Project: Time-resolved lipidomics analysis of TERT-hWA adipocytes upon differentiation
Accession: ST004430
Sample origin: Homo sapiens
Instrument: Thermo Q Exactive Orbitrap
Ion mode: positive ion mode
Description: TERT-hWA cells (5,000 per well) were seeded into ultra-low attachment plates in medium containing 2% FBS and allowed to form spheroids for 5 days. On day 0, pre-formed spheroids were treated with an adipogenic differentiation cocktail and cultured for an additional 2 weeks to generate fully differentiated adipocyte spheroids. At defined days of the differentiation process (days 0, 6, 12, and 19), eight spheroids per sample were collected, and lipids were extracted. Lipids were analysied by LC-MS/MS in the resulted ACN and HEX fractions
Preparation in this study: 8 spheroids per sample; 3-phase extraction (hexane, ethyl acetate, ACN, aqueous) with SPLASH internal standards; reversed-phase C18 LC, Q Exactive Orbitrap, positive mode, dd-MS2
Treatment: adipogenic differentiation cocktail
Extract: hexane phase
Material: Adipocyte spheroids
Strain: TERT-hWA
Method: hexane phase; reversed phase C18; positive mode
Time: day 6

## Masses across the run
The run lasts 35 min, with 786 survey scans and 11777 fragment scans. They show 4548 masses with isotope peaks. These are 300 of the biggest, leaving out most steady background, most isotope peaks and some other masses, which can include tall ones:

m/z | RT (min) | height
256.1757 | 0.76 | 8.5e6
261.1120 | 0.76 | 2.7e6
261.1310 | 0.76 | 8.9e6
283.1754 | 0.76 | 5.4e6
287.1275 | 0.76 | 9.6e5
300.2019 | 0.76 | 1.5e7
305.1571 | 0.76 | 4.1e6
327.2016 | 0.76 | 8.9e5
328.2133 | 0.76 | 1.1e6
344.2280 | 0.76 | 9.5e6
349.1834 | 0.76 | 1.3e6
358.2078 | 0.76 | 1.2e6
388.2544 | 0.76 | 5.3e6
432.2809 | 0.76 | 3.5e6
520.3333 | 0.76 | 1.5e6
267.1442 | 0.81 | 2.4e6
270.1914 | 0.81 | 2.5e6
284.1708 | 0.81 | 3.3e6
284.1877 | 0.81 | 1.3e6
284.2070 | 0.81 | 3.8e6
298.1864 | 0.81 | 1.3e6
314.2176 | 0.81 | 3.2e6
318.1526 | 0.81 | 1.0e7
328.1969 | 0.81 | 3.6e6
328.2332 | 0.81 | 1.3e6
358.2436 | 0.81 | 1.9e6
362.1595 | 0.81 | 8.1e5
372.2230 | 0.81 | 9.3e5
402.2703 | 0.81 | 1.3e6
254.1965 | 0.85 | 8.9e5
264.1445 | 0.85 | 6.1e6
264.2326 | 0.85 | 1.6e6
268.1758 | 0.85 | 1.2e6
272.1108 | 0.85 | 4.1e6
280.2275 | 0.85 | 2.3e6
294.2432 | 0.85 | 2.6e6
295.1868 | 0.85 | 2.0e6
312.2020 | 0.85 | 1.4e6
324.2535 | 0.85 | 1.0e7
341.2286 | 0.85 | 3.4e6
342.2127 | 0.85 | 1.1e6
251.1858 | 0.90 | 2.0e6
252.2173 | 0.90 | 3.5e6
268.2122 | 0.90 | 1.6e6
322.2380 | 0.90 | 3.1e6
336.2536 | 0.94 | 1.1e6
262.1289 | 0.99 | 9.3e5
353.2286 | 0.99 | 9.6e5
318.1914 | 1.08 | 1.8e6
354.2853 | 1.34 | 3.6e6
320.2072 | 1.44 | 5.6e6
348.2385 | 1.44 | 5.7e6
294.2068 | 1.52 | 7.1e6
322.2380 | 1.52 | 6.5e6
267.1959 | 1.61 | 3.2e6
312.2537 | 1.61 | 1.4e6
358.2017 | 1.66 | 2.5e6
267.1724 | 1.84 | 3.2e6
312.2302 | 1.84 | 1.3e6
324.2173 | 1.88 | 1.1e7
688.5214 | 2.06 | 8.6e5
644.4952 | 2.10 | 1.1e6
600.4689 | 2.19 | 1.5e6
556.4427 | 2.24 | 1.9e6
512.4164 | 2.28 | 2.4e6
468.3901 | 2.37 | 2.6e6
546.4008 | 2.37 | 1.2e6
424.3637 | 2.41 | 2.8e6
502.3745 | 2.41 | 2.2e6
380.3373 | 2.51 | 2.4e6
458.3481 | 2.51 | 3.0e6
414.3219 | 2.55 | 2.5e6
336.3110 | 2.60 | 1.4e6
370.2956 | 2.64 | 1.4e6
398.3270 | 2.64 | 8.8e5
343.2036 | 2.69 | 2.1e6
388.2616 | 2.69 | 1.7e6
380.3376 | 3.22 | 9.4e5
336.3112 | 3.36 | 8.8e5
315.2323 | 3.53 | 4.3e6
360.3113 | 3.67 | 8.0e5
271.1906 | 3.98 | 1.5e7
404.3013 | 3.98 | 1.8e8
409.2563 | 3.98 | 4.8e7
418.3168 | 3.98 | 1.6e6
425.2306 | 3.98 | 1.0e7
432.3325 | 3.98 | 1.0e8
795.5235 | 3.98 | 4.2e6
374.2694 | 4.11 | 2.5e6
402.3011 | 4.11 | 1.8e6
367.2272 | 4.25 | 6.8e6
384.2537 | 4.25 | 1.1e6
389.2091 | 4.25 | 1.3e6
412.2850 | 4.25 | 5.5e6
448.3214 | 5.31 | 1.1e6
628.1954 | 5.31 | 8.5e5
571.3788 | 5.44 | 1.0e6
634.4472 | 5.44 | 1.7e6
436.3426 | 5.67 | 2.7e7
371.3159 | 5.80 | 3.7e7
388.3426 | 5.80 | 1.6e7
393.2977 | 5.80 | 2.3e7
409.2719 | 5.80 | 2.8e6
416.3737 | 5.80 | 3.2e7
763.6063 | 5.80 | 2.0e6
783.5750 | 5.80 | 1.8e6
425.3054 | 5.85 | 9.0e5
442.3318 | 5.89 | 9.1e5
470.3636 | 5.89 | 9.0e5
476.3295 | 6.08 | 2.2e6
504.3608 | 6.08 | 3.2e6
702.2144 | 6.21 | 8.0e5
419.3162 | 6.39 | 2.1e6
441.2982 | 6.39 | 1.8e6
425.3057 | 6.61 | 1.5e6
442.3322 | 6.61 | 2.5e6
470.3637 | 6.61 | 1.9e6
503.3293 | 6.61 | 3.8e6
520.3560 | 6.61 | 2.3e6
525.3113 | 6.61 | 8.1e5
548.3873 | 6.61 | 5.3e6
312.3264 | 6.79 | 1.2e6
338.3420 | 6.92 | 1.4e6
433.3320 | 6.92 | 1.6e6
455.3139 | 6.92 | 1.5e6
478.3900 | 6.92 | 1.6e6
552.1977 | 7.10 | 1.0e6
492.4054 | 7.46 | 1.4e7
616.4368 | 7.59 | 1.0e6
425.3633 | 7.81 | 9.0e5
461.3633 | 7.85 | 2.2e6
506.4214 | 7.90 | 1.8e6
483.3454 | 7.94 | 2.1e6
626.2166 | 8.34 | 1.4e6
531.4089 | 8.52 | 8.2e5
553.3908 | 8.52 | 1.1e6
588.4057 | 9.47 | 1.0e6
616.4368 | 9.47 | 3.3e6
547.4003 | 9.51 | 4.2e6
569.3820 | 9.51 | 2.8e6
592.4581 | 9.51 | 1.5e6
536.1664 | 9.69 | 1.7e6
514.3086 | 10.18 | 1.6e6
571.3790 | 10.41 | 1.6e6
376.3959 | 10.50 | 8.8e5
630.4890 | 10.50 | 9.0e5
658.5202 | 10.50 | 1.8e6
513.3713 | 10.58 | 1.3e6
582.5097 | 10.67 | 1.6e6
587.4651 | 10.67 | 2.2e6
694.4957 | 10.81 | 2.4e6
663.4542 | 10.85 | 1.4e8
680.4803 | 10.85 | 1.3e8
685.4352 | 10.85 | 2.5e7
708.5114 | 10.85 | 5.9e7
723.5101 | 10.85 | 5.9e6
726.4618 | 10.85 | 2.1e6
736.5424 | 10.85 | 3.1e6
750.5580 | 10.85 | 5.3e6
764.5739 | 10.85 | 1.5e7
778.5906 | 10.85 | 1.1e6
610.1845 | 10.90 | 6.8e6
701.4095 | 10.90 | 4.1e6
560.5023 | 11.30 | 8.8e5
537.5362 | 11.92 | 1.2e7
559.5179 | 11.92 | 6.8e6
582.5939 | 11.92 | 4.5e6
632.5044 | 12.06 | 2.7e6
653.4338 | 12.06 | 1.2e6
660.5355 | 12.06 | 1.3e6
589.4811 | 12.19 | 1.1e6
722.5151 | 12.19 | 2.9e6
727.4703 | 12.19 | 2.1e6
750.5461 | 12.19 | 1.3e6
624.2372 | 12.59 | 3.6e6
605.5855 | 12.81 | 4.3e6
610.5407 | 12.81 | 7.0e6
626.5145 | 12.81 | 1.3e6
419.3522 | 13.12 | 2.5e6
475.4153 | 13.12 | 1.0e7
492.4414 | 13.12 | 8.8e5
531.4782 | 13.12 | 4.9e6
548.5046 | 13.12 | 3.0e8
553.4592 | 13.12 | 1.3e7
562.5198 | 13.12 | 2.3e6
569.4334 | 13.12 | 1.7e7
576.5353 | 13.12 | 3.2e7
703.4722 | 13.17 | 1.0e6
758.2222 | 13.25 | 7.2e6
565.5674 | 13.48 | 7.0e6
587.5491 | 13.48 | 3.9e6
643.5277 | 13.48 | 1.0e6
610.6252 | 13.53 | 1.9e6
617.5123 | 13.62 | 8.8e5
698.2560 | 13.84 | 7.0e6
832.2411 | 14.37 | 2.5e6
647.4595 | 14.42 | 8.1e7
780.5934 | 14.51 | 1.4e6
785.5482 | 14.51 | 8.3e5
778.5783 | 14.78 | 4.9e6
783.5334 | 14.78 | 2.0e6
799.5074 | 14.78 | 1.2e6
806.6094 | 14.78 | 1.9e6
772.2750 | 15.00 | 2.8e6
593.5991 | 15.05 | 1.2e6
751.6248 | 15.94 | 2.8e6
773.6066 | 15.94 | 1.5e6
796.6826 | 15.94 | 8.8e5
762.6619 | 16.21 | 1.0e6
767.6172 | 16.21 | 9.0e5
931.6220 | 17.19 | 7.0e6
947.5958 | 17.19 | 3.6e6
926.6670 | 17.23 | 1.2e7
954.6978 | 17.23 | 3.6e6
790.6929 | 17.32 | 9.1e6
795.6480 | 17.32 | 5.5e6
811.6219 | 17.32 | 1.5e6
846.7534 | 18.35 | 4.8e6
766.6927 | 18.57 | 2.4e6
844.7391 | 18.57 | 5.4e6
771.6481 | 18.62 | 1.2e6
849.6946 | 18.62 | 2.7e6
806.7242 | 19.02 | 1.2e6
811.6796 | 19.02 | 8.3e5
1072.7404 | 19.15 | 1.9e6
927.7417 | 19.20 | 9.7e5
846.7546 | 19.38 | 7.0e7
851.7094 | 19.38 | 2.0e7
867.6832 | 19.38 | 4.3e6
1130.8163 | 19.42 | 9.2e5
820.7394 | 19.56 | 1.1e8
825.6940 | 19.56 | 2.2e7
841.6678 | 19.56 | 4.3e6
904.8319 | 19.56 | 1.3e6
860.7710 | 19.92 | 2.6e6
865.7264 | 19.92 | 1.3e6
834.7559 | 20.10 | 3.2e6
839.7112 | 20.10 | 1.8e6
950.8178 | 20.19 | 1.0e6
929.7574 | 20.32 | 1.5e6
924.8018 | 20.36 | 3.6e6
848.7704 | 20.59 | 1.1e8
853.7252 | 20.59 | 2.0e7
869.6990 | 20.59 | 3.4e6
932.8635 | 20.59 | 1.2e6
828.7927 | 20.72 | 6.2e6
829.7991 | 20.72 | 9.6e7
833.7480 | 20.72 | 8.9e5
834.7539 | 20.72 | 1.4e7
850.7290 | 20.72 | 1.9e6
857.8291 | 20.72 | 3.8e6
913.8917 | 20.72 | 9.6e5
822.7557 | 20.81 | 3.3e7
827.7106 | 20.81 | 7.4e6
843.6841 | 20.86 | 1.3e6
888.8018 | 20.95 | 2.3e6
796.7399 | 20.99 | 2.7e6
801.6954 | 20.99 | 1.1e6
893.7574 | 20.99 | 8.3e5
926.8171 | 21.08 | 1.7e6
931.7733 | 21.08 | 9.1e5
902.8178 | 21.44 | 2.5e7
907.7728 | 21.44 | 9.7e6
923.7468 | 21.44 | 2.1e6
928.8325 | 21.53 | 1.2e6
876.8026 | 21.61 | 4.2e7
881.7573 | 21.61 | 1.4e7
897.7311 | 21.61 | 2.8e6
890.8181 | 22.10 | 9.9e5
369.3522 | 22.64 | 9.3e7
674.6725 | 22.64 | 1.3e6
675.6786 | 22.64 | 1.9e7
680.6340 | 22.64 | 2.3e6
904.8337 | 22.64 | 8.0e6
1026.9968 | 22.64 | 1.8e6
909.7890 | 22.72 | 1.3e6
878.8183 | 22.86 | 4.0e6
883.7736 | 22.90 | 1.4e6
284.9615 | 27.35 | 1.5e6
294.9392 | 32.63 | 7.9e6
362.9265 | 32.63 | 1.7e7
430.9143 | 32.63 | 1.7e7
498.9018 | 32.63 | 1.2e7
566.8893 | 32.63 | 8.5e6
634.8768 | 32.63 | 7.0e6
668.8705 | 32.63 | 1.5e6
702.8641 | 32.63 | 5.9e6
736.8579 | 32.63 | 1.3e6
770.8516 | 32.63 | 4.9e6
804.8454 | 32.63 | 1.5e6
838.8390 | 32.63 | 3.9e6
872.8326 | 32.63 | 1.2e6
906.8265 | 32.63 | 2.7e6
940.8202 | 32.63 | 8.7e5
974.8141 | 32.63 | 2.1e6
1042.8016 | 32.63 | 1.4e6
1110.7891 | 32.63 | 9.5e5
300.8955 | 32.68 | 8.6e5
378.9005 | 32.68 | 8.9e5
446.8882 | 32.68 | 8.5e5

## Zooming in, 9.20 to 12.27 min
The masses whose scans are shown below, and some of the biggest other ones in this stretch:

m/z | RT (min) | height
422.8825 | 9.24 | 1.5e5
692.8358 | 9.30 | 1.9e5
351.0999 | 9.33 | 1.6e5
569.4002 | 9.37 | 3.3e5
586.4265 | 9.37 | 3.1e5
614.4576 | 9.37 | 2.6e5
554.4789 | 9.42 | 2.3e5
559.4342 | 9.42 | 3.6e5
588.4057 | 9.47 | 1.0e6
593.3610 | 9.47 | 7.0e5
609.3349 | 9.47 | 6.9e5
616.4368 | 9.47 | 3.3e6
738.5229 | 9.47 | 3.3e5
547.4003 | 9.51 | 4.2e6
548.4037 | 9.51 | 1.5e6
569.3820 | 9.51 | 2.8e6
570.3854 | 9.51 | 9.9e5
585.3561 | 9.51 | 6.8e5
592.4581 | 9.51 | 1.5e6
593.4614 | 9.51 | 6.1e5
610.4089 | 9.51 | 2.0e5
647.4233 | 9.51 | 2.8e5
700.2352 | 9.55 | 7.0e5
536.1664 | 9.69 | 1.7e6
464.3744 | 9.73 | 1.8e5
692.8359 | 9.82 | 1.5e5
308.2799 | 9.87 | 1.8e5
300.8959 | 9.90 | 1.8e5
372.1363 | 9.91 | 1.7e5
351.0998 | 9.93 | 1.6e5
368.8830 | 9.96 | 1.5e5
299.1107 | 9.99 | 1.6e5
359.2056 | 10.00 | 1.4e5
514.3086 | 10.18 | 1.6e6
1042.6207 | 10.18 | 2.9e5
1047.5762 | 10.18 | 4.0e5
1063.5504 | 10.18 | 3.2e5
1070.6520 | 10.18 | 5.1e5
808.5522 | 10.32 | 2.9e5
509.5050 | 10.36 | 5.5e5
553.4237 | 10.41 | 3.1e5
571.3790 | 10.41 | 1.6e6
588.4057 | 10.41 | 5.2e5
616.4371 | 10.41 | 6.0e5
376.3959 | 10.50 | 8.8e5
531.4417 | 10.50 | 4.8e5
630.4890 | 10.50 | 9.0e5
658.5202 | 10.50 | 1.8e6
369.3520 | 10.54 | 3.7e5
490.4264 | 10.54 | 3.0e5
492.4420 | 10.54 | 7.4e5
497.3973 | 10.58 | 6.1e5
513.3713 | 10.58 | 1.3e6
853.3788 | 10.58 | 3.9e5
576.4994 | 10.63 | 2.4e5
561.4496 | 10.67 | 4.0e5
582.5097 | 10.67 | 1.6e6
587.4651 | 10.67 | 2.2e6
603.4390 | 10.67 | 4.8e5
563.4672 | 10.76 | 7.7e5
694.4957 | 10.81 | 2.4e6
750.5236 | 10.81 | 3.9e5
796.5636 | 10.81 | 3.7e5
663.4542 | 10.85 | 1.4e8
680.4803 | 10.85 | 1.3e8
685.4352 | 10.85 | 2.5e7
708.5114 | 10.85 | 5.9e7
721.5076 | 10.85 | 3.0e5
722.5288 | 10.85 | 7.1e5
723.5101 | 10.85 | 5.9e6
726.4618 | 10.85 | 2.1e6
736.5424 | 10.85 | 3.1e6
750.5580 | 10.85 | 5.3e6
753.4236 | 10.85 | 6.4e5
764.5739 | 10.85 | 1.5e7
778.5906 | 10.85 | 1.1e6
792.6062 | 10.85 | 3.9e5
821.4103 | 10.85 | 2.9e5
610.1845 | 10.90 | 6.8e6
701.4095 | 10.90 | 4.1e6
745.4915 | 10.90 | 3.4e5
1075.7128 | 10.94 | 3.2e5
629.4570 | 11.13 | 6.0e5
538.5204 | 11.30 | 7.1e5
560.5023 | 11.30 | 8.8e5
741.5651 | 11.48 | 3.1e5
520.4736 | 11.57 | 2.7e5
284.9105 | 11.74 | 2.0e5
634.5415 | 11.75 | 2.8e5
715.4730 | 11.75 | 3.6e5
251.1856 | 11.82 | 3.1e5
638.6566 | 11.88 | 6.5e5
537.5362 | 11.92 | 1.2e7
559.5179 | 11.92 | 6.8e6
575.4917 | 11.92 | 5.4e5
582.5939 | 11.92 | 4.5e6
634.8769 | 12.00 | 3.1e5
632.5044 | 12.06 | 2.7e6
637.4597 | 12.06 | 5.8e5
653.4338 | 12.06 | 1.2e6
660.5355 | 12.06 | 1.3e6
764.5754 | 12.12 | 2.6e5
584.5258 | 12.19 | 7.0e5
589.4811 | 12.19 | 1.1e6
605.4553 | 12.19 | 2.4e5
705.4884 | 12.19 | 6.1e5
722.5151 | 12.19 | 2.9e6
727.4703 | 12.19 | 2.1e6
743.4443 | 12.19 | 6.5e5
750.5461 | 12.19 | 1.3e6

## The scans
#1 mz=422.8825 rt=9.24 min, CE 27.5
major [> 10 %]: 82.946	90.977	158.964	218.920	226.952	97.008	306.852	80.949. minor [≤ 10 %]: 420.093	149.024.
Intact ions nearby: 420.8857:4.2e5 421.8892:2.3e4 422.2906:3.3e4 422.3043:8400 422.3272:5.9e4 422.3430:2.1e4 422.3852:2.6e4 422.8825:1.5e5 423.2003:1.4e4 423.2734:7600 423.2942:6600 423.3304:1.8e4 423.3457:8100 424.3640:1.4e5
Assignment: Likely inorganic or metal-containing ion.

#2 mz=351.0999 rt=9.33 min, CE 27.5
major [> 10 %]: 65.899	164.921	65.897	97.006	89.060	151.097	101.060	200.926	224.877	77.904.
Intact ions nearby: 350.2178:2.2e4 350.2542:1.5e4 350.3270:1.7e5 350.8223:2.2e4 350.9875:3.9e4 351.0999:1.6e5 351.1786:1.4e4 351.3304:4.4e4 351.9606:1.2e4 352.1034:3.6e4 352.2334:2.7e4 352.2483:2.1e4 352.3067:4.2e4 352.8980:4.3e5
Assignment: Ion formula C19H20KO4+; adduct and structure open. This ion alone may not settle the call. Some main peaks are unassigned, so the spectrum may be mixed.

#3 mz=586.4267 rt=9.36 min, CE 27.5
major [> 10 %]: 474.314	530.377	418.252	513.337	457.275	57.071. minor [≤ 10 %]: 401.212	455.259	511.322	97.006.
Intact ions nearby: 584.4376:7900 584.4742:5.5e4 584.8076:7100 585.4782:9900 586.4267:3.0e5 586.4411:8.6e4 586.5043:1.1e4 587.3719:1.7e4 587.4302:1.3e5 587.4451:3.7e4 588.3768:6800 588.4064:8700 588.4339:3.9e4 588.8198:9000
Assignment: Ranked ion formulas (unconfirmed): C39H56NO3+ 0.86. If C39H56NO3+: assigned ions: 513.337 C35H45O3+, 457.275 C31H37O3+, 401.212 C27H29O3+, 57.071 C4H9+. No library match.

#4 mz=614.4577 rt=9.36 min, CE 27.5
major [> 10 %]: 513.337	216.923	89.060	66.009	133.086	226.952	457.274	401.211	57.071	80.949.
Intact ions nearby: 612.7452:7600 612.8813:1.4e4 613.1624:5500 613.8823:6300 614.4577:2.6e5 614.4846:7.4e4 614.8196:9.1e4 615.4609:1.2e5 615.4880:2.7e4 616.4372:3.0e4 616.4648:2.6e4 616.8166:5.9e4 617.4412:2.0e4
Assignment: By mass alone: 133.086 C6H13O3+, 89.060 C4H9O2+. Possible markers: 133.086 (polyethylene glycol unit), 89.060 (polyethylene glycol unit). No confident formula. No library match.

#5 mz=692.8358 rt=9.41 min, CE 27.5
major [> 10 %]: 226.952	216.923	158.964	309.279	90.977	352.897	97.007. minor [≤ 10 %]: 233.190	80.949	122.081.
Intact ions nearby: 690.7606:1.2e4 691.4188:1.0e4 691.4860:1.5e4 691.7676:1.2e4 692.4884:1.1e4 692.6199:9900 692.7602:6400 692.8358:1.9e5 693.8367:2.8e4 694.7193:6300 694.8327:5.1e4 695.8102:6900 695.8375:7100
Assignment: Likely inorganic or metal-containing ion.

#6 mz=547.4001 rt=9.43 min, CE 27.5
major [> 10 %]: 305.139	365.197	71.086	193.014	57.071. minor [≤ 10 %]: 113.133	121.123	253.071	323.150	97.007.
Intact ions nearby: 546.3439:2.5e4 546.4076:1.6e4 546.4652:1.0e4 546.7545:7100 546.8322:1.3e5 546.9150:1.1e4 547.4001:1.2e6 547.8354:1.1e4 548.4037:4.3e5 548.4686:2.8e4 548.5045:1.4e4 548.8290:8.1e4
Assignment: [M+H]+ of C33H54O6; probably Tris(2-ethylhexyl)trimellitate, CCCCC(CC)COC(=O)c1ccc(C(=O)OCC(CC)CCCC)c(C(=O)OCC(CC)CCCC)c1 or a near isomer. Likely class: Benzene and substituted derivatives.
Candidates for C33H54O6 [M+H]+, with the chance of each:
- 0.35 Tris(2-ethylhexyl)trimellitate, CCCCC(CC)COC(=O)c1ccc(C(=O)OCC(CC)CCCC)c(C(=O)OCC(CC)CCCC)c1
- 0.17 trioctyl benzene-1,2,4-tricarboxylate, CCCCCCCCOC(=O)c1ccc(C(=O)OCCCCCCCC)c(C(=O)OCCCCCCCC)c1
- 0.12 tris(6-methylheptyl) benzene-1,2,4-tricarboxylate, CC(C)CCCCCOC(=O)c1ccc(C(=O)OCCCCCC(C)C)c(C(=O)OCCCCCC(C)C)c1
- 0.04 tris(6-methylheptyl) benzene-1,3,5-tricarboxylate, CC(C)CCCCCOC(=O)c1cc(C(=O)OCCCCCC(C)C)cc(C(=O)OCCCCCC(C)C)c1
- 0.32 not listed
Peak assignments:
- 57.071 C4H9+
- 71.086 C5H11+
- 113.133 C8H17+
- 193.014 C9H5O5+
- 253.071 C12H13O6+
- 305.139 C17H21O5+
- 323.150 C17H23O6+
- 365.197 C20H29O6+ (loss of C13H26)

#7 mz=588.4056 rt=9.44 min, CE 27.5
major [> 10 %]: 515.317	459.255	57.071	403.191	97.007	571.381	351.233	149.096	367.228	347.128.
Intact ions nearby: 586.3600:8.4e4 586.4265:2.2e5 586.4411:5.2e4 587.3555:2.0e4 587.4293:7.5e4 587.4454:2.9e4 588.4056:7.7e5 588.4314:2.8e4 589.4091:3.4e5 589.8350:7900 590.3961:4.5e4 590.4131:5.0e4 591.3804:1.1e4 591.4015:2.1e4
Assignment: Precursor loses NH3 to 571.381. By mass alone: 149.096 C10H13O+. No confident formula. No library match.

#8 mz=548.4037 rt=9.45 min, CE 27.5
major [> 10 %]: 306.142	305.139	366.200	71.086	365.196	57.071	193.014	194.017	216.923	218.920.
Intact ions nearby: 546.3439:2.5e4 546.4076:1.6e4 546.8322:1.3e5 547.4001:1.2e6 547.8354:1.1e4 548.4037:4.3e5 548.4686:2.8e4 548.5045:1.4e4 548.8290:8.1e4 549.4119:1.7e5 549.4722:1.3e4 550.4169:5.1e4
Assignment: Ion formula C33H55O6+; adduct and structure open. Likely class: Benzene and substituted derivatives. What was isolated is the M+1 isotope of that ion.

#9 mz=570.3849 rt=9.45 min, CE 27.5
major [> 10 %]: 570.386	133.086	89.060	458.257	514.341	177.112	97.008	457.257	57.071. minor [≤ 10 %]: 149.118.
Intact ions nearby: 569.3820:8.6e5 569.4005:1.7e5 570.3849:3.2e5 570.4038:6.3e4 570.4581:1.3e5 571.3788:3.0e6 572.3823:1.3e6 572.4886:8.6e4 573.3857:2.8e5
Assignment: [M+Na]+ of C33H54O6; probably Tris(2-ethylhexyl)trimellitate, CCCCC(CC)COC(=O)c1ccc(C(=O)OCC(CC)CCCC)c(C(=O)OCC(CC)CCCC)c1 or a near isomer. What was isolated is the M+1 isotope of that ion.

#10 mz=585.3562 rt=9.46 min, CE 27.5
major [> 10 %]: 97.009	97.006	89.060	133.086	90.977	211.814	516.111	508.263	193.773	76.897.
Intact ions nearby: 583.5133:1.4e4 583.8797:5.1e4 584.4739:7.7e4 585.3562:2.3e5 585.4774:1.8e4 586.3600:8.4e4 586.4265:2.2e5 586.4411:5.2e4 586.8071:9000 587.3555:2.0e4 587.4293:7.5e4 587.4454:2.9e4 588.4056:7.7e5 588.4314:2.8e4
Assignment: Comes out with scan 6, and together they fit one molecule, C33H54O6, as [M+H]+ there and [M+K]+ here. So this ion is probably C33H54KO6+.

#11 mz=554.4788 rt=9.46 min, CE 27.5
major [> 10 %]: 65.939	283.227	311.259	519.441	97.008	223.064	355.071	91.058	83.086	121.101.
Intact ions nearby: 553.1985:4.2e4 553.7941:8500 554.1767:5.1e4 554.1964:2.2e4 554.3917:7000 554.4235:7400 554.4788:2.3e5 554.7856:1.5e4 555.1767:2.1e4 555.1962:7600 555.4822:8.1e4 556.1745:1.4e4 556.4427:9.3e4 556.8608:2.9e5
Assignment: Best ion formula, uncertain: C33H64NO5+.

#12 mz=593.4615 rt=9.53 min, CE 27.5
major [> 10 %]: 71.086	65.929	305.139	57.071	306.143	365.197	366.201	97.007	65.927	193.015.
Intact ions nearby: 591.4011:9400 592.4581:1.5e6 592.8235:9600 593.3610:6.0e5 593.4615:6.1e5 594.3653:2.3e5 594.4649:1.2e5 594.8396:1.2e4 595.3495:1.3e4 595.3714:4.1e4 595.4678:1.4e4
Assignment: Best ion formula, uncertain: C35H62NO6+. What was isolated is the M+1 isotope of that ion.

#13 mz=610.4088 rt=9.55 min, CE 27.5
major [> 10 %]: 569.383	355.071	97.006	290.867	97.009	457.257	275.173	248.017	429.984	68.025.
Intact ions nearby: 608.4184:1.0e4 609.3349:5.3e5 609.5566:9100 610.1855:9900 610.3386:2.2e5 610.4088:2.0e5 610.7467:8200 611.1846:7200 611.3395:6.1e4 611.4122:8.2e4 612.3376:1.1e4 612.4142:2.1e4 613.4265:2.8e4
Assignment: Best ion formula, uncertain: C35H57NNaO6+. This ion alone may not settle the call. The spectrum may be mixed.
Peak assignments:
- 248.017 C9H7NNaO6+
- 457.257 C25H38NaO6+ (loss of C10H19N)
- 569.383 C33H54NaO6+ (loss of C2H3N)

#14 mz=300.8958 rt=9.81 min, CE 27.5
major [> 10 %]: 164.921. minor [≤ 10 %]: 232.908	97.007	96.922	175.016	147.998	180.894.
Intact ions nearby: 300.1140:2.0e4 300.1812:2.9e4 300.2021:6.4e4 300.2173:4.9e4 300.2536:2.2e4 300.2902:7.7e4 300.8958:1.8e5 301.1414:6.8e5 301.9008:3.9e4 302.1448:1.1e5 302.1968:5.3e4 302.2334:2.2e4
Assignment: Likely inorganic or metal-containing ion. The spectrum may be mixed.

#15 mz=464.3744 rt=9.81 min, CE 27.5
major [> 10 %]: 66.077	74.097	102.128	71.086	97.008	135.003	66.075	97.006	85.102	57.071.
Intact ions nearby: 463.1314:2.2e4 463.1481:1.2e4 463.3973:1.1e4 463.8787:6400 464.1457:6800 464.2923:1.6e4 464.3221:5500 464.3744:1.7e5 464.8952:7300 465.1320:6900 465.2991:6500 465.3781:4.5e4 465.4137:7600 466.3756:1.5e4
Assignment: Best ion formula, uncertain: C28H50NO4+.
Peak assignments:
- 57.071 C4H9+
- 71.086 C5H11+
- 85.102 C6H13+

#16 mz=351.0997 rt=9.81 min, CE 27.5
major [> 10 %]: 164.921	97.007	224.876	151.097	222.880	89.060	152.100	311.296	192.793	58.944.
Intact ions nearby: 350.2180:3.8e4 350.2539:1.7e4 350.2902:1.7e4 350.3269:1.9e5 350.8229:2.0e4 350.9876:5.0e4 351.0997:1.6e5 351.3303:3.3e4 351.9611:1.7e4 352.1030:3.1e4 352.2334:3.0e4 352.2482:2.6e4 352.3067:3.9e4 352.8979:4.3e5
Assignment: Ion formula C19H20KO4+; adduct and structure open. This ion alone may not settle the call. Some main peaks are unassigned, so the spectrum may be mixed.

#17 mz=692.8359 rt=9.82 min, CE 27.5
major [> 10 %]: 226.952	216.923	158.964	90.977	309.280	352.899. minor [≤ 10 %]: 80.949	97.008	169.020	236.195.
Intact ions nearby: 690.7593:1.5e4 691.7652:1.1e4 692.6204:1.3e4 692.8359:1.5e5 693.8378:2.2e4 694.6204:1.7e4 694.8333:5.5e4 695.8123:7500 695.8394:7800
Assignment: Likely inorganic or metal-containing ion.

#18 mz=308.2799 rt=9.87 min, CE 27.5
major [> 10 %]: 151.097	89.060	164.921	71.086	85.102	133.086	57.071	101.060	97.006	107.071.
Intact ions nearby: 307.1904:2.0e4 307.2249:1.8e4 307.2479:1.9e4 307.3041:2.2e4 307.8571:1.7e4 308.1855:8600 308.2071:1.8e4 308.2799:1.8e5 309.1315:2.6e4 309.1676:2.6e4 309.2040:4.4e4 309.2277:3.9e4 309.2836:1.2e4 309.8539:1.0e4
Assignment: Likely formula C16H34O4 ([M+NH4]+, ion C16H38NO4+).
Candidates for C16H34O4 [M+NH4]+, with the chance of each:
- 0.22 2-[2-(2-decoxyethoxy)ethoxy]ethanol, CCCCCCCCCCOCCOCCOCCO
- 0.16 2-[2-(2-decan-2-yloxyethoxy)ethoxy]ethanol, CCCCCCCCC(C)OCCOCCOCCO
- 0.03 2-[2-[2-(3-methylnonoxy)ethoxy]ethoxy]ethanol, CCCCCCC(C)CCOCCOCCOCCO
- 0.03 2-[2-(2-decan-3-yloxyethoxy)ethoxy]ethanol, CCCCCCCC(CC)OCCOCCOCCO
- 0.56 not listed
Peak assignments:
- 57.071 C4H9+
- 71.086 C5H11+
- 85.102 C6H13+
- 101.060 C5H9O2+
- 107.071 C4H11O3+
- 151.097 C6H15O4+ (loss of C10H23N)

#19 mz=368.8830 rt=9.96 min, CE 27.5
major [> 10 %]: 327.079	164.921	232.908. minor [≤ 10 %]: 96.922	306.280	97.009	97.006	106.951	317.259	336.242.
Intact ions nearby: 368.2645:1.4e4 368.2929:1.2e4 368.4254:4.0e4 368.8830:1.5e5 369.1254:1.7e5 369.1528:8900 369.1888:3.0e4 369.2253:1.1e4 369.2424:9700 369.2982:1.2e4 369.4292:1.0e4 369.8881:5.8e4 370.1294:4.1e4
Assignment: Likely inorganic or metal-containing ion. The spectrum may be mixed.

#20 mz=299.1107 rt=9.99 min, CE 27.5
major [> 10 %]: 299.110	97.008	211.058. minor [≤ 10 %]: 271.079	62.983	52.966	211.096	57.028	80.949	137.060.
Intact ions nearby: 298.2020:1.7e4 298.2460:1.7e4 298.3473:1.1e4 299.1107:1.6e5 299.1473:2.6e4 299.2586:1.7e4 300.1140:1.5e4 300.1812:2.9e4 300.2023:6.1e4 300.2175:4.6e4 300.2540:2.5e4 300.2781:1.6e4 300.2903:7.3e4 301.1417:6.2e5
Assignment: Best ion formula, uncertain: C12H20NaO7+.

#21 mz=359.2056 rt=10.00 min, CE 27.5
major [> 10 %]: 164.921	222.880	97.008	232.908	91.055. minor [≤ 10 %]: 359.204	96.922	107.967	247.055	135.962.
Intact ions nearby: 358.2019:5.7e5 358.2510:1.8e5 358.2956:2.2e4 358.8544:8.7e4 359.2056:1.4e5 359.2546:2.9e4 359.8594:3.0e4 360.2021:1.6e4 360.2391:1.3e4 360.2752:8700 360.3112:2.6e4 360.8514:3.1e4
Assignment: Best ion formula, uncertain: C21H28NO4+. What was isolated is the M+1 isotope of that ion.

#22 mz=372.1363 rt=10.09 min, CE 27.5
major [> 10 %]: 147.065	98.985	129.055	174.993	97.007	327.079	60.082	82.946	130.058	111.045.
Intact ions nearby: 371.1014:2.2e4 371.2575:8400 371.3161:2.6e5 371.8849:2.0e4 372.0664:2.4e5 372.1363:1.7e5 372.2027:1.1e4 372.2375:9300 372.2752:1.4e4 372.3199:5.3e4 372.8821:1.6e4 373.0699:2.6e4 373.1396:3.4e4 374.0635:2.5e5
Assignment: Precursor loses C2H7N to 327.079. By mass alone: 147.065 C6H11O4+, 129.055 C6H9O3+, 111.045 C6H7O2+. No confident formula. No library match. The spectrum may be mixed.

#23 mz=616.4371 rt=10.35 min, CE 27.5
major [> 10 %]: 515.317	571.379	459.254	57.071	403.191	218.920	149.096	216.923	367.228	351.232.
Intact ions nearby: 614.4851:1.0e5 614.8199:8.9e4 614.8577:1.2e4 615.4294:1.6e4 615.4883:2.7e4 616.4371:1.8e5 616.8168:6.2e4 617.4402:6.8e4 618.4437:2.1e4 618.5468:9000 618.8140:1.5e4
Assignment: Precursor loses C2H7N to 571.379. Ranked ion formulas (unconfirmed): C40H58NO4+ 0.55. If C40H58NO4+: fragment formulas: 571.379 C38H51O4+, 515.317 C34H43O4+, 459.254 C30H35O4+, 403.191 C26H27O4+, 367.228 C24H31O3+, 351.232 C24H31O2+, 149.096 C10H13O+, 57.071 C4H9+. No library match.

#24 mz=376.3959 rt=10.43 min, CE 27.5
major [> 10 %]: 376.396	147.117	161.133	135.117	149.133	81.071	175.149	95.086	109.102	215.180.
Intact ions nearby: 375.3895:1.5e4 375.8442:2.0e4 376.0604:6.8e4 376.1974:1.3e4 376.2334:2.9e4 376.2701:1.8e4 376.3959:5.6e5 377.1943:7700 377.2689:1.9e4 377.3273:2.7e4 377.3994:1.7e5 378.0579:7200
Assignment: By mass alone: 161.133 C12H17+, 149.133 C11H17+, 147.117 C11H15+, 135.117 C10H15+, 109.102 C8H13+, 95.086 C7H11+, 81.071 C6H9+. No confident formula. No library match.

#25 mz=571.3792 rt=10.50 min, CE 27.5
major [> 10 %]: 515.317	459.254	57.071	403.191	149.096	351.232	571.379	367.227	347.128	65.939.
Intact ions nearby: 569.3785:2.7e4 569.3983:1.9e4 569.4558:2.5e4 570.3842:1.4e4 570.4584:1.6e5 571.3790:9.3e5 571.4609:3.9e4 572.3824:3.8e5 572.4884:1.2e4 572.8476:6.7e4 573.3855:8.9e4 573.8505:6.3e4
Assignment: Precursor loses C4H8 to 515.317. By mass alone: 149.096 C10H13O+. No confident formula. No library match.

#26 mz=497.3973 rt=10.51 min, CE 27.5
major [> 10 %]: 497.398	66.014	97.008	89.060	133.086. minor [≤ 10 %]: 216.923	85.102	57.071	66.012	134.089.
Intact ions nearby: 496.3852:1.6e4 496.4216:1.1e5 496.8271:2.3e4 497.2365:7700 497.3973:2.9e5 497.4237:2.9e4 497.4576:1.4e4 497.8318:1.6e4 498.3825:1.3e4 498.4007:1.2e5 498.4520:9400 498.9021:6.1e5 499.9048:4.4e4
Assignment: Ion formula C31H54NaO3+; adduct and structure open. This ion alone may not settle the call.

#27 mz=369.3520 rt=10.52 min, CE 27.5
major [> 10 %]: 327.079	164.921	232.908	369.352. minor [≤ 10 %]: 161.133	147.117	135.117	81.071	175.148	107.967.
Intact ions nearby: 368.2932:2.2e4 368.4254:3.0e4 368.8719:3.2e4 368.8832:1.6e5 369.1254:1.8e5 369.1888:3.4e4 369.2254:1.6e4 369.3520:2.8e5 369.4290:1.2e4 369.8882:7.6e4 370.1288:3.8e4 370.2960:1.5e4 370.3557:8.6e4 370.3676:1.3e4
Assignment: Best ion formula, uncertain: C27H45+. The call may need more than this one scan. Some main peaks are unassigned, so the spectrum may be mixed. The spectrum may be mixed.

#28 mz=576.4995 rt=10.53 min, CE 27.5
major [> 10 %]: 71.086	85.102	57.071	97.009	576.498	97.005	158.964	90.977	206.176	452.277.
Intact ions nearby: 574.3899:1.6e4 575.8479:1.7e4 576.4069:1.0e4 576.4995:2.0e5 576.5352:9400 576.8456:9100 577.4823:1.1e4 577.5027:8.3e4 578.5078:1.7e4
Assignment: Best ion formula, uncertain: C36H66NO4+. A better scan would help confirm this. Some main peaks are unassigned, so the spectrum may be mixed.

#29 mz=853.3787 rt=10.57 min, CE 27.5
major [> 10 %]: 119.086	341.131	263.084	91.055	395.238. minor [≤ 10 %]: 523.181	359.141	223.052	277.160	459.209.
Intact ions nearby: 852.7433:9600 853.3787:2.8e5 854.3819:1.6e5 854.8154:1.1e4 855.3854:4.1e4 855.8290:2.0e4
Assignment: Tentatively CC(C)(c1ccccc1)c1ccc(OP2OCC3(CO2)COP(Oc2ccc(C(C)(C)c4ccccc4)cc2C(C)(C)c2ccccc2)OC3)c(C(C)(C)c2ccccc2)c1 or a related isomer (C53H58O6P2, [M+H]+).
Candidates for C53H58O6P2 [M+H]+, with the chance of each:
- 0.26 CC(C)(c1ccccc1)c1ccc(OP2OCC3(CO2)COP(Oc2ccc(C(C)(C)c4ccccc4)cc2C(C)(C)c2ccccc2)OC3)c(C(C)(C)c2ccccc2)c1
- 0.06 CC(C)(c1ccccc1)c1ccc(OP2OCC3(CO2)COP(Oc2ccc(C(C)(C)c4ccccc4)cc2C(C)(C)c2ccccc2)OC3)c(CCCc2ccccc2)c1
- 0.68 not listed
Peak assignments:
- 91.055 C7H7+
- 119.086 C9H11+
- 223.052 C11H12O3P+
- 263.084 C14H16O3P+
- 277.160 C20H21O+
- 341.131 C20H22O3P+
- 395.238 C29H31O+
- 523.181 C29H33O5P2+

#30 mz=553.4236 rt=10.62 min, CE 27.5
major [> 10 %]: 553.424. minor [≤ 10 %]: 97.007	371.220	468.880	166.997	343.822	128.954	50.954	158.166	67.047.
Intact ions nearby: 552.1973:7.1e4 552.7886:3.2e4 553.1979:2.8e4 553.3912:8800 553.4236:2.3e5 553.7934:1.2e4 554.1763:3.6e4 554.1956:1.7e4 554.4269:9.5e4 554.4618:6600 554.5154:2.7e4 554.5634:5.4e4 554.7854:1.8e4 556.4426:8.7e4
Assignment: Best ion formula, uncertain: C34H58NaO4+. This ion alone may not settle the call.

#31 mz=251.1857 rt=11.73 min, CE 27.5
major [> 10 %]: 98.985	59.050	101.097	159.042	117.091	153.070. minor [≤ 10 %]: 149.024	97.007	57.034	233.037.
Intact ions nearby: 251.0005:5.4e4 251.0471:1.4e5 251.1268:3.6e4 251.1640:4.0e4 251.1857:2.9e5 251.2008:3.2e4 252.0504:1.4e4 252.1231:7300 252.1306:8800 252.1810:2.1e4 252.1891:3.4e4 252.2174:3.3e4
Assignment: Likely formula C12H26O5 ([M+H]+, ion C12H27O5+). The spectrum may be mixed.
Candidates for C12H26O5 [M+H]+, with the chance of each:
- 0.31 Tetrapropylene glycol, CC(O)COC(C)COC(C)COC(C)CO
- 0.06 1-[2-[2-(2-hydroxypropoxy)propoxy]propoxy]propan-2-ol, CC(O)COCC(C)OCC(C)OCC(C)O
- 0.05 3-[3-[3-(3-hydroxypropoxy)propoxy]propoxy]propan-1-ol, OCCCOCCCOCCCOCCCO
- 0.03 CC(O)COC(C)COCC(C)OCC(C)O
- 0.55 not listed
Peak assignments:
- 57.034 C3H5O+
- 59.050 C3H7O+ (loss of C9H20O4)
- 101.097 C6H13O+ (loss of C6H14O4)
- 117.091 C6H13O2+ (loss of C6H14O3)

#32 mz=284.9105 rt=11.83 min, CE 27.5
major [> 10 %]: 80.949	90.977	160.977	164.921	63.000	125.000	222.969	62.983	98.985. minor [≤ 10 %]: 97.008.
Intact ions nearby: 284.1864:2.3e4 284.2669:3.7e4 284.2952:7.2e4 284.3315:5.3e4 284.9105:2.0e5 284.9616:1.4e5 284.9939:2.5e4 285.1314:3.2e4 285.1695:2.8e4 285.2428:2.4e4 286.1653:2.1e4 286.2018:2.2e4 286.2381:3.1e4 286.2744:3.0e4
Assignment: Likely inorganic or metal-containing ion. The spectrum may be mixed.

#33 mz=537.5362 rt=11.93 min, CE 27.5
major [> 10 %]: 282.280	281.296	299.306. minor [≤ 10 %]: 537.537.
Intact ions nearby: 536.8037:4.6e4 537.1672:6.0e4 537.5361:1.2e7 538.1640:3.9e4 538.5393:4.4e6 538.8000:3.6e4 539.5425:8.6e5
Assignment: [M+H]+ of C34H68N2O2; probably N-[2-(hexadecanoylamino)ethyl]hexadecanamide, CCCCCCCCCCCCCCCC(=O)NCCNC(=O)CCCCCCCCCCCCCCC or a near isomer.
Peak assignments:
- 281.296 C18H37N2+
- 282.280 C18H36NO+
- 299.306 C18H39N2O+
- 537.537 C34H69N2O2+ (precursor)

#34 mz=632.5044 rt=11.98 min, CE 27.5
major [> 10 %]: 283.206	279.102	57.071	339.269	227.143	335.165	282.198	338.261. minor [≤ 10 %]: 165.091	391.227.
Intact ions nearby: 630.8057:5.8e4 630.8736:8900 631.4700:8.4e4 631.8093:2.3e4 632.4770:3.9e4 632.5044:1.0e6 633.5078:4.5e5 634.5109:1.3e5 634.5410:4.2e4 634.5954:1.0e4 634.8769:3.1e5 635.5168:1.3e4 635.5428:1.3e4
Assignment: Ranked ion formulas (unconfirmed): C42H66NO3+ 0.86. If C42H66NO3+: peaks explained: 391.227 C26H31O3+, 339.269 C24H35O+, 335.165 C22H23O3+, 283.206 C20H27O+, 279.102 C18H15O3+, 227.143 C16H19O+, 165.091 C10H13O2+, 57.071 C4H9+. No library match.

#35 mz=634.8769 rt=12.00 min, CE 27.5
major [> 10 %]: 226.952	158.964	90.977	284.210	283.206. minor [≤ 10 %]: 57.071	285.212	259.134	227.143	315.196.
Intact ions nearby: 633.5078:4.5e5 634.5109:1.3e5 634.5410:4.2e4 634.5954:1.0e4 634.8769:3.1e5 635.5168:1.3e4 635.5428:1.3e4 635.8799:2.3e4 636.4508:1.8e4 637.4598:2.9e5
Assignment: Likely salt cluster ion.

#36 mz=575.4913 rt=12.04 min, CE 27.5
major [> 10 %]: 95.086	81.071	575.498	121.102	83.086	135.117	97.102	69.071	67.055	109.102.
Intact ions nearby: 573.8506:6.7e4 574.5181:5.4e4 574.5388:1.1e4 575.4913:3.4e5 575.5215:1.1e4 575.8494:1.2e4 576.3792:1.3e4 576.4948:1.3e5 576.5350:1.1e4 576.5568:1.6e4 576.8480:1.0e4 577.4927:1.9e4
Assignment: Elutes with scan 33, and the two masses fit one molecule, C34H68N2O2, as [M+H]+ there and [M+K]+ here. Without that clue: By mass alone: 135.117 C10H15+, 121.102 C9H13+, 109.102 C8H13+, 97.102 C7H13+, 95.086 C7H11+, 83.086 C6H11+, 81.071 C6H9+. No confident formula. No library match.

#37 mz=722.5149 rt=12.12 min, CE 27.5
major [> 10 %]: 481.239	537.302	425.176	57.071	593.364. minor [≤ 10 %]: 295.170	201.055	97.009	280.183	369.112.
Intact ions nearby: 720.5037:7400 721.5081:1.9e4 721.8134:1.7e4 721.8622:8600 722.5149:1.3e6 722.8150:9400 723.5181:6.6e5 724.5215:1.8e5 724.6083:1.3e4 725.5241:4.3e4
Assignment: Ranked ion formulas (unconfirmed): C48H68NO4+ 0.64. If C48H68NO4+: assigned product ions: 593.364 C40H49O4+, 537.302 C36H41O4+, 481.239 C32H33O4+, 425.176 C28H25O4+, 295.170 C20H23O2+, 57.071 C4H9+. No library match.

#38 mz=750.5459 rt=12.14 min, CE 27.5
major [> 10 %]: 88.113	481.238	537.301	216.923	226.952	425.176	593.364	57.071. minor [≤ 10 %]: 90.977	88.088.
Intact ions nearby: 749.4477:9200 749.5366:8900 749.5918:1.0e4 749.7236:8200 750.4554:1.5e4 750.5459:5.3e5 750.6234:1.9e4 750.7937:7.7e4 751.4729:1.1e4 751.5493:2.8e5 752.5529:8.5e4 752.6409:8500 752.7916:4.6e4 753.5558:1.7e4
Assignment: By mass alone: 88.113 C5H14N+, 88.088 C3H10N3+. No confident formula. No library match.

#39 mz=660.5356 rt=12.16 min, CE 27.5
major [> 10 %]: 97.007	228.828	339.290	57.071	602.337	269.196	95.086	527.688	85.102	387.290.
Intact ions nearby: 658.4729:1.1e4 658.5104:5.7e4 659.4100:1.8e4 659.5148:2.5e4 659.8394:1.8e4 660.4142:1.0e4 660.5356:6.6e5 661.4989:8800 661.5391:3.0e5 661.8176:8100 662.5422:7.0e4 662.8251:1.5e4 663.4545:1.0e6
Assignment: By mass alone: 95.086 C7H11+, 85.102 C6H13+. No confident formula. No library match.

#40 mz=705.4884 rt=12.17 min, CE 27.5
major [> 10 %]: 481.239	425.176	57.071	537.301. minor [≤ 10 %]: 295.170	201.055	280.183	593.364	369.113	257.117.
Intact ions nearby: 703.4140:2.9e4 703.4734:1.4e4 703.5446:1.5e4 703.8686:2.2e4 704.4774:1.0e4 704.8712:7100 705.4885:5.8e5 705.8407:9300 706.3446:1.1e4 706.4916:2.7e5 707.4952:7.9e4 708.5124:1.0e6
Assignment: Ranked ion formulas (unconfirmed): C48H65O4+ 0.76. The first would be C48H64O4 as [M+H]+. If C48H65O4+: assigned ions: 537.301 C36H41O4+, 481.239 C32H33O4+, 425.176 C28H25O4+, 295.170 C20H23O2+, 201.055 C12H9O3+, 57.071 C4H9+. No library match.

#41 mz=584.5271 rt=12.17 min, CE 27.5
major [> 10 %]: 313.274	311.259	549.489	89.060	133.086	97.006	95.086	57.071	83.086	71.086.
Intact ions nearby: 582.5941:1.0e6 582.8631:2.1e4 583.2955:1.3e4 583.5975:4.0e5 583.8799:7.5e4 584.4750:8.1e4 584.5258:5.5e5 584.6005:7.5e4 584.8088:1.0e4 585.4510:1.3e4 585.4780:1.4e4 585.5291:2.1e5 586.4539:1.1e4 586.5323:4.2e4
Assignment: diacylglycerol; DG 16:0_16:1; C35H66O5; [M+NH4]+.
Peak assignments:
- 57.071 C4H9+
- 71.086 C5H11+
- 83.086 C6H11+
- 95.086 C7H11+
- 311.259 C19H35O3+
- 313.274 C19H37O3+
- 549.489 C35H65O4+ (loss of H2O + NH3)

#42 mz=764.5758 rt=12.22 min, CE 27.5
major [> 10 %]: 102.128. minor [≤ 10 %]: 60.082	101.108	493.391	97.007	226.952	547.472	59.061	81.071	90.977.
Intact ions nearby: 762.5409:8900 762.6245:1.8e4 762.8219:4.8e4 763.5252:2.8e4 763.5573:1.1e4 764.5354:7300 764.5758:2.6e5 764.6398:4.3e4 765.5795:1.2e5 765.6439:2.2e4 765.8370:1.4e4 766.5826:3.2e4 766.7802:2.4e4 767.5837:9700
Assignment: By mass alone: 102.128 C6H16N+, 101.108 C5H13N2+. No confident formula. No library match.

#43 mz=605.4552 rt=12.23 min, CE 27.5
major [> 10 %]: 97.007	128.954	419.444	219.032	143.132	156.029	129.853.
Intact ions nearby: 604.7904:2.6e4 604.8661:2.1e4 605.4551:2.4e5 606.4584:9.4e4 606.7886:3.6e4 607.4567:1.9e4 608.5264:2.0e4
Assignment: Appears at about the same time as scan 41, and together they fit one molecule, C35H66O5, as [M+NH4]+ there and [M+K]+ here. The ion is then C35H66KO5+.

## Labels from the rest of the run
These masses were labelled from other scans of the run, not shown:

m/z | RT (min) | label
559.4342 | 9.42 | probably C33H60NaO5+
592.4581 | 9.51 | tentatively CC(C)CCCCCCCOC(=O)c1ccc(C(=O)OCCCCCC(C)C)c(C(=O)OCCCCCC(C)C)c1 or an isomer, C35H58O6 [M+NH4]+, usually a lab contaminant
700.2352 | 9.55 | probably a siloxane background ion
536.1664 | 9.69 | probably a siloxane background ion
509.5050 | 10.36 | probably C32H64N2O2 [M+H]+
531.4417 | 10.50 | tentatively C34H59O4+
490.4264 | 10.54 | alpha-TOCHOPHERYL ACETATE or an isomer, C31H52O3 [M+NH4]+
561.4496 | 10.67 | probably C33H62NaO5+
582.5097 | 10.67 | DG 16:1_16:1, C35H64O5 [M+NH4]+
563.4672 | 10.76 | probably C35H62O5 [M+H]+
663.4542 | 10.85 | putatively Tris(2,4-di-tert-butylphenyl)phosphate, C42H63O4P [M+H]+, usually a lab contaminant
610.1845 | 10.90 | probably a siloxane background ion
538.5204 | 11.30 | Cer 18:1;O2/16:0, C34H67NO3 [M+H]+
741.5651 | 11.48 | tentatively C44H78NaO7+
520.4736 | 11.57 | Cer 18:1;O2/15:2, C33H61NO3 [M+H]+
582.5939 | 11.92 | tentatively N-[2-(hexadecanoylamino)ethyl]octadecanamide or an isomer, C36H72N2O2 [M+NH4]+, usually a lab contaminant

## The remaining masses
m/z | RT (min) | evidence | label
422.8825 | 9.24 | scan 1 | probably an inorganic or metal-containing ion
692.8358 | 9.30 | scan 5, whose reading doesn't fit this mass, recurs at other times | unknown (perhaps background, or a peak's tail)
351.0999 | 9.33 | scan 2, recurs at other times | probably C19H20KO4+ (the spectrum may be mixed) (perhaps background, or a peak's tail)
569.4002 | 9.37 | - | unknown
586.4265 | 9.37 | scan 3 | unknown
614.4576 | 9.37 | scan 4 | unknown
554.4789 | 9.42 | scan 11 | tentatively C33H64NO5+
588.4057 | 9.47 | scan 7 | unknown
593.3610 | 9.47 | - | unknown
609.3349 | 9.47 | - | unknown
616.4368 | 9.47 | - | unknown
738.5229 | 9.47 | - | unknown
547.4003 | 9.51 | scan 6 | likely Tris(2-ethylhexyl)trimellitate or an isomer, C33H54O6 [M+H]+, usually a lab contaminant
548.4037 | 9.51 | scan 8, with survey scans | probably an isotope peak of 547.4003
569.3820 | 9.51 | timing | probably [M+Na]+ of the molecule that gives 547.4003 (likely Tris(2-ethylhexyl)trimellitate or an isomer), usually a lab contaminant
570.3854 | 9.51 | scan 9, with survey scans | probably an isotope peak of 569.3820
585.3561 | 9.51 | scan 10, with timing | probably [M+K]+ of the molecule that gives 547.4003 (likely Tris(2-ethylhexyl)trimellitate or an isomer), usually a lab contaminant
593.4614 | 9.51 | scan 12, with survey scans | probably an isotope peak of 592.4581
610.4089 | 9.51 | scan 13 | tentatively C35H57NNaO6+ (the spectrum may be mixed)
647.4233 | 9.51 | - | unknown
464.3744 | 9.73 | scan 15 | tentatively C28H50NO4+
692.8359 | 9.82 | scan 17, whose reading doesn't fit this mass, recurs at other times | unknown (perhaps background, or a peak's tail)
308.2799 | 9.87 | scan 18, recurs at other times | probably C16H34O4 [M+NH4]+ (perhaps background, or a peak's tail)
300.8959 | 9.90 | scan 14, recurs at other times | probably an inorganic or metal-containing ion (perhaps background, or a peak's tail)
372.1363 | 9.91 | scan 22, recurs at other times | unknown (perhaps background, or a peak's tail)
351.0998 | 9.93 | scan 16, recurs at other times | probably C19H20KO4+ (the spectrum may be mixed) (perhaps background, or a peak's tail)
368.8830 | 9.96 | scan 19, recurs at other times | probably an inorganic or metal-containing ion (perhaps background, or a peak's tail)
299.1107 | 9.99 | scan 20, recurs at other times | tentatively C12H20NaO7+ (perhaps background, or a peak's tail)
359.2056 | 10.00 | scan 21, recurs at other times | perhaps an isotope peak of C21H28NO4+ (perhaps background, or a peak's tail)
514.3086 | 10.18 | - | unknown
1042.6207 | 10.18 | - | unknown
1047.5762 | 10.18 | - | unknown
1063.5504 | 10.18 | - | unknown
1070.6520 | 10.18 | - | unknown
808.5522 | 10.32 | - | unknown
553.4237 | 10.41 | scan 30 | tentatively C34H58NaO4+
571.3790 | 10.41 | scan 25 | unknown
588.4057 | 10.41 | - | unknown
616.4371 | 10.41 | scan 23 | unknown
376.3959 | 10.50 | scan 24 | unknown
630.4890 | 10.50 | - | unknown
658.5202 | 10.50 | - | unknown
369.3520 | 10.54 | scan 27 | tentatively C27H45+ (the spectrum may be mixed)
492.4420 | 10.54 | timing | probably [M+NH4]+ of the molecule that gives 497.3973 (C31H54O3)
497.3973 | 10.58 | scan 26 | probably C31H54NaO3+, which with 492.4420 and 513.3713 fits [M+Na]+ of C31H54O3
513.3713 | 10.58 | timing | probably [M+K]+ of the molecule that gives 497.3973 (C31H54O3)
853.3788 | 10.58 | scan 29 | tentatively CC(C)(c1ccccc1)c1ccc(OP2OCC3(CO2)COP(Oc2ccc(C(C)(C)c4ccccc4)cc2C(C)(C)c2ccccc2)OC3)c(C(C)(C)c2ccccc2)c1 or an isomer, C53H58O6P2 [M+H]+
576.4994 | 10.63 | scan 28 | tentatively C36H66NO4+ (the spectrum may be mixed)
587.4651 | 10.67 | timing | probably [M+Na]+ of the molecule that gives 582.5097 (DG 16:1_16:1)
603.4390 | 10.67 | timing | probably [M+K]+ of the molecule that gives 582.5097 (DG 16:1_16:1)
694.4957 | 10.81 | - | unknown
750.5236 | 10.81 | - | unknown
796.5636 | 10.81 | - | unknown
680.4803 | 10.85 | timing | probably [M+NH4]+ of the molecule that gives 663.4542 (putatively Tris(2,4-di-tert-butylphenyl)phosphate), usually a lab contaminant
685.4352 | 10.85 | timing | probably [M+Na]+ of the molecule that gives 663.4542 (putatively Tris(2,4-di-tert-butylphenyl)phosphate), usually a lab contaminant
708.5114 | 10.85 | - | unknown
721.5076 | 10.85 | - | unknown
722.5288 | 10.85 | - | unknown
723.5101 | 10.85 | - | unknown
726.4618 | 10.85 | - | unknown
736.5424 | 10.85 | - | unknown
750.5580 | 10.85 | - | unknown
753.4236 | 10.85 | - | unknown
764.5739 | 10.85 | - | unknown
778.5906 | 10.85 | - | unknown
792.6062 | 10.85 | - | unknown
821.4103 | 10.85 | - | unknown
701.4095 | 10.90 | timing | probably [M+K]+ of the molecule that gives 663.4542 (putatively Tris(2,4-di-tert-butylphenyl)phosphate), usually a lab contaminant
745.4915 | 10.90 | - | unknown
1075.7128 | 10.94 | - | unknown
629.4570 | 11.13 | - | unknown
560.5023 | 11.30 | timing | probably [M+Na]+ of the molecule that gives 538.5204 (Cer 18:1;O2/16:0)
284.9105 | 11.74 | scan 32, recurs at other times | probably an inorganic or metal-containing ion (perhaps background, or a peak's tail)
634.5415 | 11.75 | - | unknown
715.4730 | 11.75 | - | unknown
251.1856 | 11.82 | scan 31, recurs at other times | probably C12H26O5 [M+H]+ (the spectrum may be mixed) (perhaps background, or a peak's tail)
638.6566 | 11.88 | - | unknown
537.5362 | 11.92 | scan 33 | likely N-[2-(hexadecanoylamino)ethyl]hexadecanamide or an isomer, C34H68N2O2 [M+H]+, usually a lab contaminant
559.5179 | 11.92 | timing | probably [M+Na]+ of the molecule that gives 537.5362 (likely N-[2-(hexadecanoylamino)ethyl]hexadecanamide or an isomer), usually a lab contaminant
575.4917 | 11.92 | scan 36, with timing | probably [M+K]+ of the molecule that gives 537.5362 (likely N-[2-(hexadecanoylamino)ethyl]hexadecanamide or an isomer), usually a lab contaminant
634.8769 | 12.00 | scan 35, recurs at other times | probably a salt cluster ion (perhaps background, or a peak's tail)
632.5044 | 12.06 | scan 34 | unknown
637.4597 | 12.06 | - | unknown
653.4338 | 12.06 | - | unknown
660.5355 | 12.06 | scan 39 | unknown
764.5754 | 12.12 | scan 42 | unknown
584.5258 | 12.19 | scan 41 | DG 16:0_16:1, C35H66O5 [M+NH4]+
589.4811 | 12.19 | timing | probably [M+Na]+ of the molecule that gives 584.5258 (DG 16:0_16:1)
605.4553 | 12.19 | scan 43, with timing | probably [M+K]+ of the molecule that gives 584.5258 (DG 16:0_16:1)
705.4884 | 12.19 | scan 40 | unknown
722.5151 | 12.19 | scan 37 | unknown
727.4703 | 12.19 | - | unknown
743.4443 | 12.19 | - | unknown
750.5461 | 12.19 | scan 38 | unknown

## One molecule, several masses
- At 9.51 min, 3 masses probably come from one molecule, likely Tris(2-ethylhexyl)trimellitate or an isomer (C33H54O6), usually a lab contaminant: 547.4003 [M+H]+, 569.3820 [M+Na]+ and 585.3561 [M+K]+.
- At 10.58 min, 3 masses probably come from one molecule, C31H54O3: 497.3973 [M+Na]+, 492.4420 [M+NH4]+ and 513.3713 [M+K]+.
- At 10.67 min, 3 masses probably come from one molecule, DG 16:1_16:1 (C35H64O5): 582.5097 [M+NH4]+, 587.4651 [M+Na]+ and 603.4390 [M+K]+.
- At 10.85 min, 4 masses probably come from one molecule, putatively Tris(2,4-di-tert-butylphenyl)phosphate (C42H63O4P), usually a lab contaminant: 663.4542 [M+H]+, 685.4352 [M+Na]+, 680.4803 [M+NH4]+ and 701.4095 [M+K]+.
- At 11.30 min, 2 masses probably come from one molecule, Cer 18:1;O2/16:0 (C34H67NO3): 538.5204 [M+H]+ and 560.5023 [M+Na]+.
- At 11.92 min, 3 masses probably come from one molecule, likely N-[2-(hexadecanoylamino)ethyl]hexadecanamide or an isomer (C34H68N2O2), usually a lab contaminant: 537.5362 [M+H]+, 559.5179 [M+Na]+ and 575.4917 [M+K]+.
- At 12.19 min, 3 masses probably come from one molecule, DG 16:0_16:1 (C35H66O5): 584.5258 [M+NH4]+, 589.4811 [M+Na]+ and 605.4553 [M+K]+.